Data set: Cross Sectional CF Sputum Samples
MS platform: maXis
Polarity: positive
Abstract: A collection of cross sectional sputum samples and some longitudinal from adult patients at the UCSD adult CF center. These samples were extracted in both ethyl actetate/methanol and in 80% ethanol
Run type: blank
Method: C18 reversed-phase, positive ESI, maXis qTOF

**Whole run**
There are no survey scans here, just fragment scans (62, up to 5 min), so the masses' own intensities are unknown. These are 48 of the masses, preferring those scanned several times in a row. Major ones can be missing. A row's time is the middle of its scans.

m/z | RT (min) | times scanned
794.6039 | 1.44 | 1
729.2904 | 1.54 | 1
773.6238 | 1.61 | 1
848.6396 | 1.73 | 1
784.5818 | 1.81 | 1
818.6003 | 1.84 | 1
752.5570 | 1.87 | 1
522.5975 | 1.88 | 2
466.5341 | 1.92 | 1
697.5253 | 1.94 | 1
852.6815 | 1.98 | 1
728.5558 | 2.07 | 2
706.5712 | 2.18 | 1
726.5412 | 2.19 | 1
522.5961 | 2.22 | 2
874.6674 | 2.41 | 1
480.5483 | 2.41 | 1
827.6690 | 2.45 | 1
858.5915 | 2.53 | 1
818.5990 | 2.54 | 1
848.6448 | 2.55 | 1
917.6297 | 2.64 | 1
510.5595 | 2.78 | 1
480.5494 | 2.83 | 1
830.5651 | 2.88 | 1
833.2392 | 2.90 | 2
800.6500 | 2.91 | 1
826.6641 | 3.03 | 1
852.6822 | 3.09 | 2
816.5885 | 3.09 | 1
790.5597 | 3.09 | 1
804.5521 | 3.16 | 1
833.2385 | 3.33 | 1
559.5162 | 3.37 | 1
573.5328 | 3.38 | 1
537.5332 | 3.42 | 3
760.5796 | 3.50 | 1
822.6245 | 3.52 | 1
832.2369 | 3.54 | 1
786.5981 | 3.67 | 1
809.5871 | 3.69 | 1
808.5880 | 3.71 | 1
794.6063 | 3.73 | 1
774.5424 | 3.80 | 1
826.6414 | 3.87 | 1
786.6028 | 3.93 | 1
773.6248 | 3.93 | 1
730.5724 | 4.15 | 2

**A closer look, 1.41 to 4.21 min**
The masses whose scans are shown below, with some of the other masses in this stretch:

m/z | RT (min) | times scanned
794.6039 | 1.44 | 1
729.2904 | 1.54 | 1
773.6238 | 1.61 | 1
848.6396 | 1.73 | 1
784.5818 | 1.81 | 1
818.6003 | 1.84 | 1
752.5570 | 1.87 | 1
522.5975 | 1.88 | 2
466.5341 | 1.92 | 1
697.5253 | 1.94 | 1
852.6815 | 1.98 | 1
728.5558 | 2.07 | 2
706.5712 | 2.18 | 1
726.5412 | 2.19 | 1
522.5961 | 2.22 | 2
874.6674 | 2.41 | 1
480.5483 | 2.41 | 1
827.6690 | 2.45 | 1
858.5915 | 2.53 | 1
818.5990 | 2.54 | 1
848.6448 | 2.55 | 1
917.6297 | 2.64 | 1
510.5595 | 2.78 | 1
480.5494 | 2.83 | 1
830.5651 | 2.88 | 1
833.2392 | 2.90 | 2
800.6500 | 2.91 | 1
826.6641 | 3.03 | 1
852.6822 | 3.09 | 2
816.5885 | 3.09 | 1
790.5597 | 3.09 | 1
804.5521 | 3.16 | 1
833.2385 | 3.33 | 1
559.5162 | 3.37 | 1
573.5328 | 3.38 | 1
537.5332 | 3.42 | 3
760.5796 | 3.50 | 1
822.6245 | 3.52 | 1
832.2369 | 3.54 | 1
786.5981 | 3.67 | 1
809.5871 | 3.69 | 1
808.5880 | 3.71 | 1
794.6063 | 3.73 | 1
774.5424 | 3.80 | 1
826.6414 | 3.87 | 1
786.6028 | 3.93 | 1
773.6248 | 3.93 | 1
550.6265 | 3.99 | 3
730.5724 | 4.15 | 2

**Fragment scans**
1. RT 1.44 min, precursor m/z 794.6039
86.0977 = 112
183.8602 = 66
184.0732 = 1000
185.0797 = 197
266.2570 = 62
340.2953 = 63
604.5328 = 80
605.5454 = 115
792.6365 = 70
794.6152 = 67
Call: ether phosphatidylcholine; PC O-38:5; C46H84NO7P; [M+H]+.
Fragment ions:
- m/z 184.0732 C5H15NO4P+
- m/z 185.0797 C9H13O4+
- m/z 604.5328 C38H70NO4+

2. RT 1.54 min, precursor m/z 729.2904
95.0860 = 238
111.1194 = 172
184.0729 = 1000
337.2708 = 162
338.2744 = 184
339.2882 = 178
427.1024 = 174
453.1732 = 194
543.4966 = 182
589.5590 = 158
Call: Low-mass fragments fit 95.0860 C7H11+. No confident formula. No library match.

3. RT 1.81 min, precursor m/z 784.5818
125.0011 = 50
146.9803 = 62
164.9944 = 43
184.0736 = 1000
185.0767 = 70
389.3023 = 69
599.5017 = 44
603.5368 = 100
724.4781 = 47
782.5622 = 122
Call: C44H83NO8P+; most likely C44H82NO8P as [M+H]+. No structure assigned. (p = 0.87). Class: Glycerophospholipids.
Fragment ions:
- m/z 164.9944 C4H6O5P+
- m/z 184.0736 C5H15NO4P+
- m/z 389.3023 C25H41O3+
- m/z 599.5017 C39H67O4+
- m/z 603.5368 C39H71O4+

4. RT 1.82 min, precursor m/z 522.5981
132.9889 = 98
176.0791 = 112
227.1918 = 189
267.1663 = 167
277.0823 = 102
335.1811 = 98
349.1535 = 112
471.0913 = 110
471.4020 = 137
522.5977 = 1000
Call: Tentative composition C36H76N+. A better scan would help confirm this.

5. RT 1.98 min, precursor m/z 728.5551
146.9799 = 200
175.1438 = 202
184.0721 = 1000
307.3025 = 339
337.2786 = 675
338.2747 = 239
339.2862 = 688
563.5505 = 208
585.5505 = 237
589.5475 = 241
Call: Tentatively the lipid PE O-36:3 (C41H78NO7P, [M+H]+). (p = 0.57).
Fragment ions:
- m/z 184.0721 C5H15NO4P+
- m/z 337.2786 C24H35N+•

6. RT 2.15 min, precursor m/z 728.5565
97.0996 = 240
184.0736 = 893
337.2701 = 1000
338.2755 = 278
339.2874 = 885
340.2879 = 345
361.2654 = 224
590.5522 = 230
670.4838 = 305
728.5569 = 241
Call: Probably PC O-31:0, C39H80NO7P, as [M+Na]+. This ion alone may not settle the call. (p = 0.73).
Fragment ions:
- m/z 337.2701 C19H38NaO3+
- m/z 728.5569 precursor

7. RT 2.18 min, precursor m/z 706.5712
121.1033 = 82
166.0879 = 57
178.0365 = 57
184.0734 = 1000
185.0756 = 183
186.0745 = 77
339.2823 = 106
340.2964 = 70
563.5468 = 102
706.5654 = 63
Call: [M+H]+ of PC O-31:0, C39H80NO7P (rule-based lipid annotation).
Fragment ions:
- m/z 184.0734 C5H15NO4P+

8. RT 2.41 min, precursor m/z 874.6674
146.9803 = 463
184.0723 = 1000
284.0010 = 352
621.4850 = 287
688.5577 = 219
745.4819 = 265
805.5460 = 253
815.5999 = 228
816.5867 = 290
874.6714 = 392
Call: Tentatively the lipid PC O-44:7 (C52H92NO7P, [M+H]+).

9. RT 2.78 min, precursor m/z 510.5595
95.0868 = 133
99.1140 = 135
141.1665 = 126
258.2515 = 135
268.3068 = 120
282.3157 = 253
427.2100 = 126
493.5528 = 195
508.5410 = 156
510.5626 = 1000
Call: Tentative composition C34H72NO+.

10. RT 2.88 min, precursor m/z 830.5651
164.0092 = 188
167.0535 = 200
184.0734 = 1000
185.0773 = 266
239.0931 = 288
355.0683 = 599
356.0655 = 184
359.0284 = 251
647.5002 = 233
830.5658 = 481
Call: Tentative composition C48H81NO8P+.

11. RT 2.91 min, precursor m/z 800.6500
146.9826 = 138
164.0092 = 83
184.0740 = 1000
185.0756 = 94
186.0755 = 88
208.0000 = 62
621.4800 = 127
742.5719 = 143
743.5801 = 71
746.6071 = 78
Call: Probably PC O-38:2, C46H90NO7P, as [M+H]+. (p = 0.74).
Fragment ions:
- m/z 184.0740 C5H15NO4P+
- m/z 208.0000 C5H7NO6P+
- m/z 742.5719 C42H81NO7P+ loss of C4H10
- m/z 746.6071 C42H85NO7P+ loss of C4H6

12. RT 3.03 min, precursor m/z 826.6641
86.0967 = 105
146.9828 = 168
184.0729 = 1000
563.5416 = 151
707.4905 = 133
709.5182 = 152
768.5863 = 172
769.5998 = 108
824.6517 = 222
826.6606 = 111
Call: Tentatively the lipid PC O-40:3 (C48H92NO7P, [M+H]+). (p = 0.57).
Fragment ions:
- m/z 86.0967 C5H12N+
- m/z 184.0729 C5H15NO4P+
- m/z 563.5416 C37H71O3+
- m/z 768.5863 C44H83NO7P+ loss of C4H10
- m/z 769.5998 C44H84NO7P+•
- m/z 826.6606 precursor

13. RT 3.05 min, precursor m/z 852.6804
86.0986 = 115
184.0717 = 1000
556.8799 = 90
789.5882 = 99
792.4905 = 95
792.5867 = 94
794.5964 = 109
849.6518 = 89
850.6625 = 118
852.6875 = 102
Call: Tentative composition C50H95NO7P+. (p = 0.74). Class: Glycerophospholipids.
Fragment ions:
- m/z 852.6875 precursor

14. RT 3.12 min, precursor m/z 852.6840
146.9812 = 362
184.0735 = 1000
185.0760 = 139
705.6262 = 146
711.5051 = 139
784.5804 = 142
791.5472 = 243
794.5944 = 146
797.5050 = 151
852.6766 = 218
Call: Tentative composition C50H95NO7P+. A better scan would help confirm this. Much of the strong signal is not assigned to this ion.

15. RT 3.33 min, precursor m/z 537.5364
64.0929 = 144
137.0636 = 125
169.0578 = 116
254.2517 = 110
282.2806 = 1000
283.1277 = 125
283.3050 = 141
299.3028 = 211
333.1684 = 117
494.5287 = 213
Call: C34H69N2O2+; most likely C34H68N2O2 as [M+H]+. No structure assigned.

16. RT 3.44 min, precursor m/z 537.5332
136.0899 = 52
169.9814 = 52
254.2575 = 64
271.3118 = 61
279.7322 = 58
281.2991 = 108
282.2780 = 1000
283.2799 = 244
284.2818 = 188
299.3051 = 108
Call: C34H69N2O2+; most likely C34H68N2O2 as [M+H]+. No structure assigned. (p = 0.74). Class: Fatty Acyls.
Ranked candidates for C34H68N2O2 [M+H]+:
- N-[2-(hexadecanoylamino)ethyl]hexadecanamide, CCCCCCCCCCCCCCCC(=O)NCCNC(=O)CCCCCCCCCCCCCCC: 0.38
- 2-hexyl-N-[2-(2-hexyldecanoylamino)ethyl]decanamide, CCCCCCCCC(CCCCCC)C(=O)NCCNC(=O)C(CCCCCC)CCCCCCCC: 0.04
- none of these: 0.58
Fragment ions:
- m/z 271.3118 C17H39N2+
- m/z 282.2780 C18H36NO+
- m/z 299.3051 C18H39N2O+

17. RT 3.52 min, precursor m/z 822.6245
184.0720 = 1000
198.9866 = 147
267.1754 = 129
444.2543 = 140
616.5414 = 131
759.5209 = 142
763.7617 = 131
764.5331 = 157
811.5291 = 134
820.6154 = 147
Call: No confident formula. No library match.

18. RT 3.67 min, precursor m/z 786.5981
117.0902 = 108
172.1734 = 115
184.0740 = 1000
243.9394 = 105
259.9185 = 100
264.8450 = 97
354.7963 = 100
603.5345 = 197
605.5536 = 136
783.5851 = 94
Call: PC 36:2, C44H84NO8P, [M+H]+; phosphatidylcholine by its class-specific fragments.
Fragment ions:
- m/z 117.0902 C6H13O2+
- m/z 184.0740 C5H15NO4P+
- m/z 603.5345 C39H71O4+

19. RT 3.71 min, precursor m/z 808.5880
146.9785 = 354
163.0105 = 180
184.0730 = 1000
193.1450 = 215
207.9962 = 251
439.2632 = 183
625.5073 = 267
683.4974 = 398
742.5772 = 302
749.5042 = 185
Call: Tentatively the lipid PC 38:4;O (C46H84NO9P, [M+H-H2O]+).

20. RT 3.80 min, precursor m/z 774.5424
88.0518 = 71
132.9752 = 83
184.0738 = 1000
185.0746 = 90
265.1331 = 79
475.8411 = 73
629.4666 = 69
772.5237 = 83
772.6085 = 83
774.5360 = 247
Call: Tentative composition C45H77NO7P+. (p = 0.82). Class: Glycerophospholipids.
Fragment ions:
- m/z 184.0738 C5H15NO4P+
- m/z 629.4666 C39H66O4P+
- m/z 774.5360 precursor

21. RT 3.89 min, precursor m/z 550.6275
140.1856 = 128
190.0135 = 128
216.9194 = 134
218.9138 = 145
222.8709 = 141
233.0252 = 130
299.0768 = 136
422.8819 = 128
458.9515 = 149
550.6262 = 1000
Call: Tentative composition C38H80N+. Much of the strong signal is not assigned to this ion.

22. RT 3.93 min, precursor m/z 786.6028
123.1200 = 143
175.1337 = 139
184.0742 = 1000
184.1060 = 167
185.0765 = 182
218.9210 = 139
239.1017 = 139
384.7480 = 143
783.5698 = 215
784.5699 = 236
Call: Tentative composition C44H85NO8P+. Much of the strong signal is not assigned to this ion.

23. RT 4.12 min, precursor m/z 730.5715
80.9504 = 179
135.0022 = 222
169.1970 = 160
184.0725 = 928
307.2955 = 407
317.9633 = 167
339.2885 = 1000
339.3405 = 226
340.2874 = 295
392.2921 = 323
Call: Tentative composition C41H81NO7P+. Much of the strong signal is not assigned to this ion.

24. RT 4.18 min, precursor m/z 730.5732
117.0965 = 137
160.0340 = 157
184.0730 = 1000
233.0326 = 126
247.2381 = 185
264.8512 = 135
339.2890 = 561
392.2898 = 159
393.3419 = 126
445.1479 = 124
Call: Tentative composition C41H81NO7P+. Much of the strong signal is not assigned to this ion.

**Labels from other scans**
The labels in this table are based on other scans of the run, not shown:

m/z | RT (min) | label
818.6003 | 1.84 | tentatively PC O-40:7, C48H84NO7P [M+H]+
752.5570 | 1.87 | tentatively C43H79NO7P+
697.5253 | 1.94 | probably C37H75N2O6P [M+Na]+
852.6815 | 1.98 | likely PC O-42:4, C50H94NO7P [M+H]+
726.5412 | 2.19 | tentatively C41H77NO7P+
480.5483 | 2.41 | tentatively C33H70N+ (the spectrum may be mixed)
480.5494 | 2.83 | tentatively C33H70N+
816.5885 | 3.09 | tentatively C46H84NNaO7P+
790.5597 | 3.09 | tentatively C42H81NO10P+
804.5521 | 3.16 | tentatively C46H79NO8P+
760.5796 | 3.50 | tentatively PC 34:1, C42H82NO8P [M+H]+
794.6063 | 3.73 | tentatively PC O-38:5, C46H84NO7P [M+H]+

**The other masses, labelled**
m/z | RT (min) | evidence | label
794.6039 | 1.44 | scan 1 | PC O-38:5, C46H84NO7P [M+H]+
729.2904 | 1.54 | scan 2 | unknown
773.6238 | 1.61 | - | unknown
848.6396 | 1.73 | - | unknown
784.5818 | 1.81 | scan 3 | probably C44H82NO8P [M+H]+
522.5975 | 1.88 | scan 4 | tentatively C36H76N+
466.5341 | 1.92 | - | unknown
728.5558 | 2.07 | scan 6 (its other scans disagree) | likely PC O-31:0, C39H80NO7P [M+Na]+
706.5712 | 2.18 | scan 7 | PC O-31:0, C39H80NO7P [M+H]+
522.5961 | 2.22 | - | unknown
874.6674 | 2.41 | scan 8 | tentatively PC O-44:7, C52H92NO7P [M+H]+
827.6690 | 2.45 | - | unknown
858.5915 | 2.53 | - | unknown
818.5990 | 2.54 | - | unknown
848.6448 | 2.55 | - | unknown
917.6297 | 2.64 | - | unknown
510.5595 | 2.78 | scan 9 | tentatively C34H72NO+
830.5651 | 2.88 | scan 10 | tentatively C48H81NO8P+
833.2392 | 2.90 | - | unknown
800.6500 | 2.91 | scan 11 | likely PC O-38:2, C46H90NO7P [M+H]+
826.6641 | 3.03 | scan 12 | tentatively PC O-40:3, C48H92NO7P [M+H]+
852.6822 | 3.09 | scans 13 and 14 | tentatively C50H95NO7P+
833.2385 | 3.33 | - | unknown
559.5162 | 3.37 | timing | probably [M+Na]+ of the molecule that gives 537.5332 (C34H68N2O2)
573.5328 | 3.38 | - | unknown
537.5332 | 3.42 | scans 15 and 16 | probably C34H68N2O2 [M+H]+
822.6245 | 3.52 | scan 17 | unknown
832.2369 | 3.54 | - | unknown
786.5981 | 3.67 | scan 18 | PC 36:2, C44H84NO8P [M+H]+
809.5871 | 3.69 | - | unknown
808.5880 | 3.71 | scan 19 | tentatively PC 38:4;O, C46H84NO9P [M+H-H2O]+
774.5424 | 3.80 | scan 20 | tentatively C45H77NO7P+
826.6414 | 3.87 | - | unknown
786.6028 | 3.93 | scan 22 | tentatively C44H85NO8P+ (the spectrum may be mixed)
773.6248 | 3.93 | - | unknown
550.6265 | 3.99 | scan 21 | tentatively C38H80N+ (the spectrum may be mixed)
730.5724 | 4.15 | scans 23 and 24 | tentatively C41H81NO7P+ (the spectrum may be mixed)

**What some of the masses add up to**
- At 3.42 min, 2 masses probably come from one molecule, C34H68N2O2: 537.5332 [M+H]+ and 559.5162 [M+Na]+.